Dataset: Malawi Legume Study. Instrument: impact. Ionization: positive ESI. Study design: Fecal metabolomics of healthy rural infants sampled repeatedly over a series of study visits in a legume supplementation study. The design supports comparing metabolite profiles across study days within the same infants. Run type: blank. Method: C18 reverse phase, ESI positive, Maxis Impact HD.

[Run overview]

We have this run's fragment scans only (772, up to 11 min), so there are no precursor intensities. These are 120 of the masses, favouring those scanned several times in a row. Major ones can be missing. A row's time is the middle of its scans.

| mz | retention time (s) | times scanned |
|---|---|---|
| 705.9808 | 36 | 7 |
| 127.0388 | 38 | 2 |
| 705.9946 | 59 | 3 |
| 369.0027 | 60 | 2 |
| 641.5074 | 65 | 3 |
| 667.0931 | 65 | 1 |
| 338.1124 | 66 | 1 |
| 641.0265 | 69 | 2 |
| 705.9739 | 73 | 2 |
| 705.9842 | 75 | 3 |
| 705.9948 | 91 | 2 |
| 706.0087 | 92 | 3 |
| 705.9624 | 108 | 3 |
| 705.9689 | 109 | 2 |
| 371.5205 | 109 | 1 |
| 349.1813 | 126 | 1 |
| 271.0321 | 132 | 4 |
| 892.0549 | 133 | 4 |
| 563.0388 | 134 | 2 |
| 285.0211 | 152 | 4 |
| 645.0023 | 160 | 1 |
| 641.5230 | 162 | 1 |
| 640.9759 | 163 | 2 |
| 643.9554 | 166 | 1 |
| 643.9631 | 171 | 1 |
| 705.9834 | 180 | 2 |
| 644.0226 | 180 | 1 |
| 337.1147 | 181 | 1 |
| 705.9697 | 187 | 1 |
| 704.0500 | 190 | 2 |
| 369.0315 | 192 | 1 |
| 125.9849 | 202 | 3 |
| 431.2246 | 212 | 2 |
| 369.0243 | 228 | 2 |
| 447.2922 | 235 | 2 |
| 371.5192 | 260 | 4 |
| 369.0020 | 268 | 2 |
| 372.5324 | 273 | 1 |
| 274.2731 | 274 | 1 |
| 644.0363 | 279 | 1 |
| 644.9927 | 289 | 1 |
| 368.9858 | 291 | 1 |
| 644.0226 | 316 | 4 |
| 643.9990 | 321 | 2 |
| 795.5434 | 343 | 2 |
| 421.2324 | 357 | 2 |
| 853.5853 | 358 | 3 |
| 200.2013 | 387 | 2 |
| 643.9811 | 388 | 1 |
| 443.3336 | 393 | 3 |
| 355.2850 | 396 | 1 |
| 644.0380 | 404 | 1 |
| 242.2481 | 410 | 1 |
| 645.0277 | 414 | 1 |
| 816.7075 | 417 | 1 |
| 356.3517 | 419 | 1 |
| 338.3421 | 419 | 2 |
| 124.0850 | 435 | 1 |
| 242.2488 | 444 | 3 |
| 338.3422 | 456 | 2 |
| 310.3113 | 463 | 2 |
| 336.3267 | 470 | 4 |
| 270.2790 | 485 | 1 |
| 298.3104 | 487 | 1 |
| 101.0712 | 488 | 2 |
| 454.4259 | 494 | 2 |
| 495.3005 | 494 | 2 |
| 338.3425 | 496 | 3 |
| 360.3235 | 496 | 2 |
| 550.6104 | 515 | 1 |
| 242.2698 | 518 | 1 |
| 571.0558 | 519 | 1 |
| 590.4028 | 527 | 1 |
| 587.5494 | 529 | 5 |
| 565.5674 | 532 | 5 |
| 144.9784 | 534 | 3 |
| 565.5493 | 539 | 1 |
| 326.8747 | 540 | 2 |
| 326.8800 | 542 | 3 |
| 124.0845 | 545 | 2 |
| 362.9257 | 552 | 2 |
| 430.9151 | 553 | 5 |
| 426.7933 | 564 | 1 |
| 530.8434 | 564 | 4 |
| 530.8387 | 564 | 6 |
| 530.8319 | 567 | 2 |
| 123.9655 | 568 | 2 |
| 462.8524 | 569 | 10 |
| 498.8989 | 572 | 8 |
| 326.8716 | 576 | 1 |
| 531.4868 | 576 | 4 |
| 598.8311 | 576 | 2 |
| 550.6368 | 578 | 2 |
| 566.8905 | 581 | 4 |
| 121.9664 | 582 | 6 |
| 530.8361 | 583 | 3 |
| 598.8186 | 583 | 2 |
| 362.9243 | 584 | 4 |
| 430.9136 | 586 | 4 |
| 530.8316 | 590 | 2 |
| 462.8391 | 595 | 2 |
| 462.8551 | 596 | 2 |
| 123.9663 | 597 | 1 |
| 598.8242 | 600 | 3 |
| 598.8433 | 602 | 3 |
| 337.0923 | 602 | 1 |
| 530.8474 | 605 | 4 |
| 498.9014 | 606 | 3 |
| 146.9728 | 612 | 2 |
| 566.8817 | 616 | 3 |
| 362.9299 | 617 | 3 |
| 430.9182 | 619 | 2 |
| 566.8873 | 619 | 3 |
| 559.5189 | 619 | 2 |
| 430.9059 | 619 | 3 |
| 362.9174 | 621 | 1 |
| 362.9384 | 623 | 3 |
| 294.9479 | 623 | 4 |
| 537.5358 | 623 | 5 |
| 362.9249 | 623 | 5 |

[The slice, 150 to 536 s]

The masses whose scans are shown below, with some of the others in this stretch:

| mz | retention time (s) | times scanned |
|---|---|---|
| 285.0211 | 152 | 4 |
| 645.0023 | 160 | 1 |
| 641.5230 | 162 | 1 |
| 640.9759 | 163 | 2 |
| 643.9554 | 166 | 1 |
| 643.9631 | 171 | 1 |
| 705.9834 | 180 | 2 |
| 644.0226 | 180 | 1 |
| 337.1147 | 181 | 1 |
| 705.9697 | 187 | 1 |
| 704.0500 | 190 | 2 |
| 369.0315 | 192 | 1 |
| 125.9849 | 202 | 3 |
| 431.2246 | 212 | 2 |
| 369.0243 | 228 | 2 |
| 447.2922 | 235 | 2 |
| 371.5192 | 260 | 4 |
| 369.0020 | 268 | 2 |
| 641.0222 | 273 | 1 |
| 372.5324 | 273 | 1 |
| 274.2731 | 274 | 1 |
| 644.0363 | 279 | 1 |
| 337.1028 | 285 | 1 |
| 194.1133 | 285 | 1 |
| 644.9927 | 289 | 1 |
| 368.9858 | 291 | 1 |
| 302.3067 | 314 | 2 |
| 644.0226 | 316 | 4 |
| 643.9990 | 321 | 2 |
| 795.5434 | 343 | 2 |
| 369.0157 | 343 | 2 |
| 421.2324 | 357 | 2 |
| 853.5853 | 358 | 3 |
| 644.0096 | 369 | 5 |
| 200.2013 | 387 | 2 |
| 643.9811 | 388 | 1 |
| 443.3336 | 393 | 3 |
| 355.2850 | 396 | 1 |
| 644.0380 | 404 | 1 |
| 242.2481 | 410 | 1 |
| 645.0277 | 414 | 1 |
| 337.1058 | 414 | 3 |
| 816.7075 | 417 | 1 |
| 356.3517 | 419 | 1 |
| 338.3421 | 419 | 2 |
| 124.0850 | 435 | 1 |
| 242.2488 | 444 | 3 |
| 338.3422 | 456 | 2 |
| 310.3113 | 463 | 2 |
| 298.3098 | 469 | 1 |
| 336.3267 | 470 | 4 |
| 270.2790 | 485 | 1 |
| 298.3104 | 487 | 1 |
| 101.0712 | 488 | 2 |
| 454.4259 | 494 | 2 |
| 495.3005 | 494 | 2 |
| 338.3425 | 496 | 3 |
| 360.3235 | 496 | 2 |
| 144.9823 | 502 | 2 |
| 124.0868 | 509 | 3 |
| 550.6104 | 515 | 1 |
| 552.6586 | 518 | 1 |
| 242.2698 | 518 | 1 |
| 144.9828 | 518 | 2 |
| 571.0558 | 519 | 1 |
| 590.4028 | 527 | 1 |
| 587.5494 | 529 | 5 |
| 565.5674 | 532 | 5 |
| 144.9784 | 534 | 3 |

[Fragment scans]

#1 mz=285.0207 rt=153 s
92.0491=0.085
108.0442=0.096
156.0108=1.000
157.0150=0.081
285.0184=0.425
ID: Likely Sulfachloropyridazine, Nc1ccc(S(=O)(=O)Nc2ccc(Cl)nn2)cc1 (C10H9ClN4O2S, [M+H]+). Confidence 0.89. Likely class: Benzene and substituted derivatives.
Peak assignments: m/z 92.0491 C6H6N+ from *c1ccc(N)cc1; m/z 108.0442 C6H6NO+ (loss of C4H4ClN3OS); m/z 156.0108 C6H6NO2S+ from *S(=O)(=O)c1ccc(N)cc1; m/z 285.0184 precursor
Possible structures for C10H9ClN4O2S [M+H]+ (probability): Sulfachloropyridazine, Nc1ccc(S(=O)(=O)Nc2ccc(Cl)nn2)cc1 89%; Sulfaclozine, Nc1ccc(S(=O)(=O)Nc2cncc(Cl)n2)cc1 4%; not listed 7%

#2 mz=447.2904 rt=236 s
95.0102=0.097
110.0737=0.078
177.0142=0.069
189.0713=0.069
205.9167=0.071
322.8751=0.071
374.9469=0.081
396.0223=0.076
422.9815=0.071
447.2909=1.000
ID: Best ion formula, uncertain: C21H44NaO8+. This ion alone may not settle the call.

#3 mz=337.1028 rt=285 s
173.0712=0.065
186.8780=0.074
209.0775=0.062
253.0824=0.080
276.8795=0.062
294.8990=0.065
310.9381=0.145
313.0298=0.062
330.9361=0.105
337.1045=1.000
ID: Best ion formula, uncertain: C18H18NaO5+. This ion alone may not settle the call.

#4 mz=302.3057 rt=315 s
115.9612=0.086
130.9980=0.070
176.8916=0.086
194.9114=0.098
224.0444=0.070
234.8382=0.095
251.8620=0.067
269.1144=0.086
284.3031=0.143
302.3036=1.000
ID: Best ion formula, uncertain: C18H40NO2+.

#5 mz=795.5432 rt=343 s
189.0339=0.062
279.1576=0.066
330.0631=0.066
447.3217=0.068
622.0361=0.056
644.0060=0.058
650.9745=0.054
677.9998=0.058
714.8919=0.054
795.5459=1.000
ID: Best ion formula, uncertain: C39H80NaO14+. This ion alone may not settle the call.

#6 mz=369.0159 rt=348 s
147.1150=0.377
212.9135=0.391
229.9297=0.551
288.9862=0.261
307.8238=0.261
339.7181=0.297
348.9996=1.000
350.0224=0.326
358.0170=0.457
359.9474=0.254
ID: Unassigned.

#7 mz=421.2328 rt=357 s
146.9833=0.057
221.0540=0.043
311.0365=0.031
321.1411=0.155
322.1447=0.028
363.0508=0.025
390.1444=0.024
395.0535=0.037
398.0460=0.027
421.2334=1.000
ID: Composition C18H39NaO7P+; not identified further.

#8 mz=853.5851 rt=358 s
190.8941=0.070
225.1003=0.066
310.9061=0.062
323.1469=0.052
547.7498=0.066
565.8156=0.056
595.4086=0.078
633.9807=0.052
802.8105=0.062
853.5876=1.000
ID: Composition C42H86NaO15+; not identified further. This ion alone may not settle the call.

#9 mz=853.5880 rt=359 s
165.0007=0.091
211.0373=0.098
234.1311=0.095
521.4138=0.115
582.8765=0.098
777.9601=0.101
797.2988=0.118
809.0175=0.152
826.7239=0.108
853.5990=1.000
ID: Best ion formula, uncertain: C42H86NaO15+. This ion alone may not settle the call.

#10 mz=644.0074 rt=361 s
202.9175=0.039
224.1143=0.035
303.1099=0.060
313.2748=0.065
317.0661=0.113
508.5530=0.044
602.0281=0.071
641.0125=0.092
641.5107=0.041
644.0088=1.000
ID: No annotation.

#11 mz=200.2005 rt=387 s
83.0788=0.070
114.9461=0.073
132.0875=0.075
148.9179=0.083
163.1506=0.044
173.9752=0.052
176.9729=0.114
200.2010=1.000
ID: Best ion formula, uncertain: C12H26NO+.

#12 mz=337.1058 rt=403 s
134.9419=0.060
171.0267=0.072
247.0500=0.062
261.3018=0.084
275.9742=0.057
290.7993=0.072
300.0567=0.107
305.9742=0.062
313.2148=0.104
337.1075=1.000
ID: Composition C18H18NaO5+; not identified further. This ion alone may not settle the call.

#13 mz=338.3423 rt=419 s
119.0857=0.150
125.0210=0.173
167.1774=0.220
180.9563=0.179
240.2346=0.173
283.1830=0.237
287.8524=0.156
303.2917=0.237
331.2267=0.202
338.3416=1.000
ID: Best ion formula, uncertain: C22H44NO+.

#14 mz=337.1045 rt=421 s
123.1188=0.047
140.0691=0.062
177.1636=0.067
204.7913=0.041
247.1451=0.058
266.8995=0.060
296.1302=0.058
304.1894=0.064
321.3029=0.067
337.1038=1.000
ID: Best ion formula, uncertain: C18H18NaO5+. This scan alone may not settle the call.

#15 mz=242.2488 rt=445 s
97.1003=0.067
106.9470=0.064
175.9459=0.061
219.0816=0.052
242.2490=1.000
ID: Best ion formula, uncertain: C15H32NO+.

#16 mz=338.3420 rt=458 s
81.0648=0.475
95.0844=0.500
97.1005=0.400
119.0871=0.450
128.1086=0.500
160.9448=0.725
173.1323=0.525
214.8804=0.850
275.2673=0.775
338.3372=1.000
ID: Best ion formula, uncertain: C22H44NO+.

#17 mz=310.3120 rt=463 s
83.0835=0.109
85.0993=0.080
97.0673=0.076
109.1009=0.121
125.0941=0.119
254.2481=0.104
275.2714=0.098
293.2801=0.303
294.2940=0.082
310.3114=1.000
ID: Best ion formula, uncertain: C20H40NO+.

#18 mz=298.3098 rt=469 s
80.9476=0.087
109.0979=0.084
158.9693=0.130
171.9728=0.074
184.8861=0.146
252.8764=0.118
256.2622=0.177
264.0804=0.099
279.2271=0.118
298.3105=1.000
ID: Ion C19H40NO+, likely [M+H]+ of C19H39NO; structure open.

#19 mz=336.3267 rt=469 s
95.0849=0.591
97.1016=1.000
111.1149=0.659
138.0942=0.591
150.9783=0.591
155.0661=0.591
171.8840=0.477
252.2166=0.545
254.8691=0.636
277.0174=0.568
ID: Best ion formula, uncertain: C22H42NO+. Some main peaks are unassigned, so the spectrum may be mixed.

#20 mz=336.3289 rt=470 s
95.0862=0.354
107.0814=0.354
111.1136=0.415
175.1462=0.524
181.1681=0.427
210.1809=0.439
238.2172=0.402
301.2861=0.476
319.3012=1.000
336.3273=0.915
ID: Best ion formula, uncertain: C22H42NO+. This scan alone may not settle the call. Some main peaks are unassigned, so the spectrum may be mixed.

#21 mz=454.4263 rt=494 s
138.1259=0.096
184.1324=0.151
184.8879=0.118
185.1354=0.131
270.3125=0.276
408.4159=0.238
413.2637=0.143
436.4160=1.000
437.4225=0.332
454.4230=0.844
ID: Composition C28H56NO3+; not identified further. This scan alone may not settle the call. Confidence 0.97.
Peak assignments: m/z 184.1324 C10H18NO2+; m/z 436.4160 C28H54NO2+ (loss of H2O); m/z 454.4230 precursor
Possible structures for C28H55NO3 [M+H]+ (probability): 10-(octadecylamino)-10-oxodecanoic acid, CCCCCCCCCCCCCCCCCCNC(=O)CCCCCCCCC(=O)O 29%; not listed 71%

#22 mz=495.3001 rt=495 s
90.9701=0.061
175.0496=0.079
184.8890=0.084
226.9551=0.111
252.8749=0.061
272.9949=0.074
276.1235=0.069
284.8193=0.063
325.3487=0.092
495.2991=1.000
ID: Composition C29H45NaO3P+; not identified further. This ion alone may not settle the call.

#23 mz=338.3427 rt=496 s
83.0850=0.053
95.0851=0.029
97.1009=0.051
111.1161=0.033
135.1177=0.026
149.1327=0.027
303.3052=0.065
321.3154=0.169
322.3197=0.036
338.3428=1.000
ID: FA 22:1 amide, C22H43NO, [M+H]+ (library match). Compound class: fatty acid amide.
Peak assignments: m/z 83.0850 C6H11+; m/z 95.0851 C7H11+; m/z 97.1009 C7H13+; m/z 111.1161 C8H15+; m/z 135.1177 C10H15+; m/z 149.1327 C11H17+; m/z 303.3052 C22H39+ (loss of H2O + NH3); m/z 321.3154 C22H41O+ (loss of NH3); m/z 338.3428 precursor

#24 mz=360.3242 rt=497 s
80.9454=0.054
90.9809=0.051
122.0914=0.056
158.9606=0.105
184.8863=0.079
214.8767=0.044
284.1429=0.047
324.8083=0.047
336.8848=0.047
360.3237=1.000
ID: Comes out with scan 23, and the two masses fit one molecule, C22H43NO, as [M+H]+ there and [M+Na]+ here. That would make the ion C22H43NNaO+.

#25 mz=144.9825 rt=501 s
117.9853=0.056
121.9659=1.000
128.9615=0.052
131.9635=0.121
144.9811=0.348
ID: Best ion formula, uncertain: C2H7ClO3P+. This scan alone may not settle the call. Some main peaks are unassigned, so the spectrum may be mixed.

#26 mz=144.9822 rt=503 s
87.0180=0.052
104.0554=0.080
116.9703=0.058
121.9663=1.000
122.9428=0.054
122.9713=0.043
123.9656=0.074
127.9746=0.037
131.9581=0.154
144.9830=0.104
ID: Reads as inorganic or metal-containing ion. Confidence 0.80.

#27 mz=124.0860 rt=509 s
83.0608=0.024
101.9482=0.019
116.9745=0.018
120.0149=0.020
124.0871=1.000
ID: Best ion formula, uncertain: C6H10N3+. This scan alone may not settle the call.

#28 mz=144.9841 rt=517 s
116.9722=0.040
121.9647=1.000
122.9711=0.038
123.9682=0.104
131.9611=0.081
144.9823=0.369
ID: Best ion formula, uncertain: C5H2N2NaS+. This scan alone may not settle the call. Some main peaks are unassigned, so the spectrum may be mixed.

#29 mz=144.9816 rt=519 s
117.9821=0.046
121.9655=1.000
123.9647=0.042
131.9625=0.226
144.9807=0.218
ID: Reads as inorganic or metal-containing ion. Confidence 0.80.

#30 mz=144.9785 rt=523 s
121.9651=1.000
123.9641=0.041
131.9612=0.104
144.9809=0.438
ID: Reads as inorganic or metal-containing ion. This scan alone may not settle the call. Confidence 0.57.

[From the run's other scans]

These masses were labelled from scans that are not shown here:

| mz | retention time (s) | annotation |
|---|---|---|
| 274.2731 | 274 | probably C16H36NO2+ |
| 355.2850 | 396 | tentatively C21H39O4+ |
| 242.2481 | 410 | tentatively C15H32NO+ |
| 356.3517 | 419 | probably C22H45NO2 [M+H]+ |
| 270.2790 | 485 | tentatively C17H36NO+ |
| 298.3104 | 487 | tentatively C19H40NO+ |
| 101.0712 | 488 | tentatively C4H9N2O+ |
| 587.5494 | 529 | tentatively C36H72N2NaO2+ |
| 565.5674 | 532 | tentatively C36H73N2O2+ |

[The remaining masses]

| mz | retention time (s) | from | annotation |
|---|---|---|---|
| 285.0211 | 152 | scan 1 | likely Sulfachloropyridazine, C10H9ClN4O2S [M+H]+, often an added standard |
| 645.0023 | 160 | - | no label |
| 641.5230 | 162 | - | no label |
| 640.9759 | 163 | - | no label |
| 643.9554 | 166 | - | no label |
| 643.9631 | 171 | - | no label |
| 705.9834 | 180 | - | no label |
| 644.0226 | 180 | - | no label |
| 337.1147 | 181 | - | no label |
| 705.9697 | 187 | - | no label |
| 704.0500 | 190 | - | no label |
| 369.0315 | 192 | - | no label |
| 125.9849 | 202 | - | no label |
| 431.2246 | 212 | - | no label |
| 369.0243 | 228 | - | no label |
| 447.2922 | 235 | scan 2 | tentatively C21H44NaO8+ |
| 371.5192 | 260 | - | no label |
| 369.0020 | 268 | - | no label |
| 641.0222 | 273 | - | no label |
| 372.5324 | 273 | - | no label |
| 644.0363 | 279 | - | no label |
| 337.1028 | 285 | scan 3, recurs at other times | tentatively C18H18NaO5+ (perhaps background, or a peak's tail) |
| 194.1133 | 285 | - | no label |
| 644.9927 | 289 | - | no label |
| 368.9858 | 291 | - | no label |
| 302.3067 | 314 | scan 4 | tentatively C18H40NO2+ |
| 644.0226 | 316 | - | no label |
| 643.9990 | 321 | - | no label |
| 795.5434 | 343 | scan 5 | tentatively C39H80NaO14+ |
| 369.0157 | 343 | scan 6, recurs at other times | no label (perhaps background, or a peak's tail) |
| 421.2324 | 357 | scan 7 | probably C18H39NaO7P+ |
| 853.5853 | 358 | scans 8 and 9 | probably C42H86NaO15+ |
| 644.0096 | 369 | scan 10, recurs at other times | no label (perhaps background, or a peak's tail) |
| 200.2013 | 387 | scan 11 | tentatively C12H26NO+ |
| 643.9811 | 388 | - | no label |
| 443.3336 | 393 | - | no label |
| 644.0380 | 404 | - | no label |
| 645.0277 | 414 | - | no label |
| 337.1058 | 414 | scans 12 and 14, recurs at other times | probably C18H18NaO5+ (perhaps background, or a peak's tail) |
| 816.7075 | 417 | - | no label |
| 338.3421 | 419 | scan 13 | tentatively C22H44NO+ |
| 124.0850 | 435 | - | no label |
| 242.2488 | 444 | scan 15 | tentatively C15H32NO+ |
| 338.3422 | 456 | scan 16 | tentatively C22H44NO+ |
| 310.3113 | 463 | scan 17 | tentatively C20H40NO+ |
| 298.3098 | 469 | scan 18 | probably C19H39NO [M+H]+ |
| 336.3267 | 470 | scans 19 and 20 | tentatively C22H42NO+ (the spectrum may be mixed) |
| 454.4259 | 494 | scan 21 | probably C28H56NO3+ |
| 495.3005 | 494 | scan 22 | probably C29H45NaO3P+ |
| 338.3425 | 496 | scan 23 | putatively FA 22:1 amide, C22H43NO [M+H]+, usually a lab contaminant |
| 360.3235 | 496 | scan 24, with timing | probably [M+Na]+ of the molecule that gives 338.3425 (putatively FA 22:1 amide), usually a lab contaminant |
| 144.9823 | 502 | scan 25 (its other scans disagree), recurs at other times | tentatively C2H7ClO3P+ (the spectrum may be mixed) (perhaps background, or a peak's tail) |
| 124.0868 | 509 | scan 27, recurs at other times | tentatively C6H10N3+ (perhaps background, or a peak's tail) |
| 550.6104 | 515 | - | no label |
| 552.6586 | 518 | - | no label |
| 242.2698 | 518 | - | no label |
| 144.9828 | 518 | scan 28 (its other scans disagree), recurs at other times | tentatively C5H2N2NaS+ (the spectrum may be mixed) (perhaps background, or a peak's tail) |
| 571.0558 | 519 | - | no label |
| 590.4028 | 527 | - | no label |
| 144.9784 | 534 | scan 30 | probably an inorganic or metal-containing ion |

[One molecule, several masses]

- At 496 s, 2 masses probably come from one molecule, putatively FA 22:1 amide (C22H43NO), usually a lab contaminant: 338.3425 [M+H]+ and 360.3235 [M+Na]+.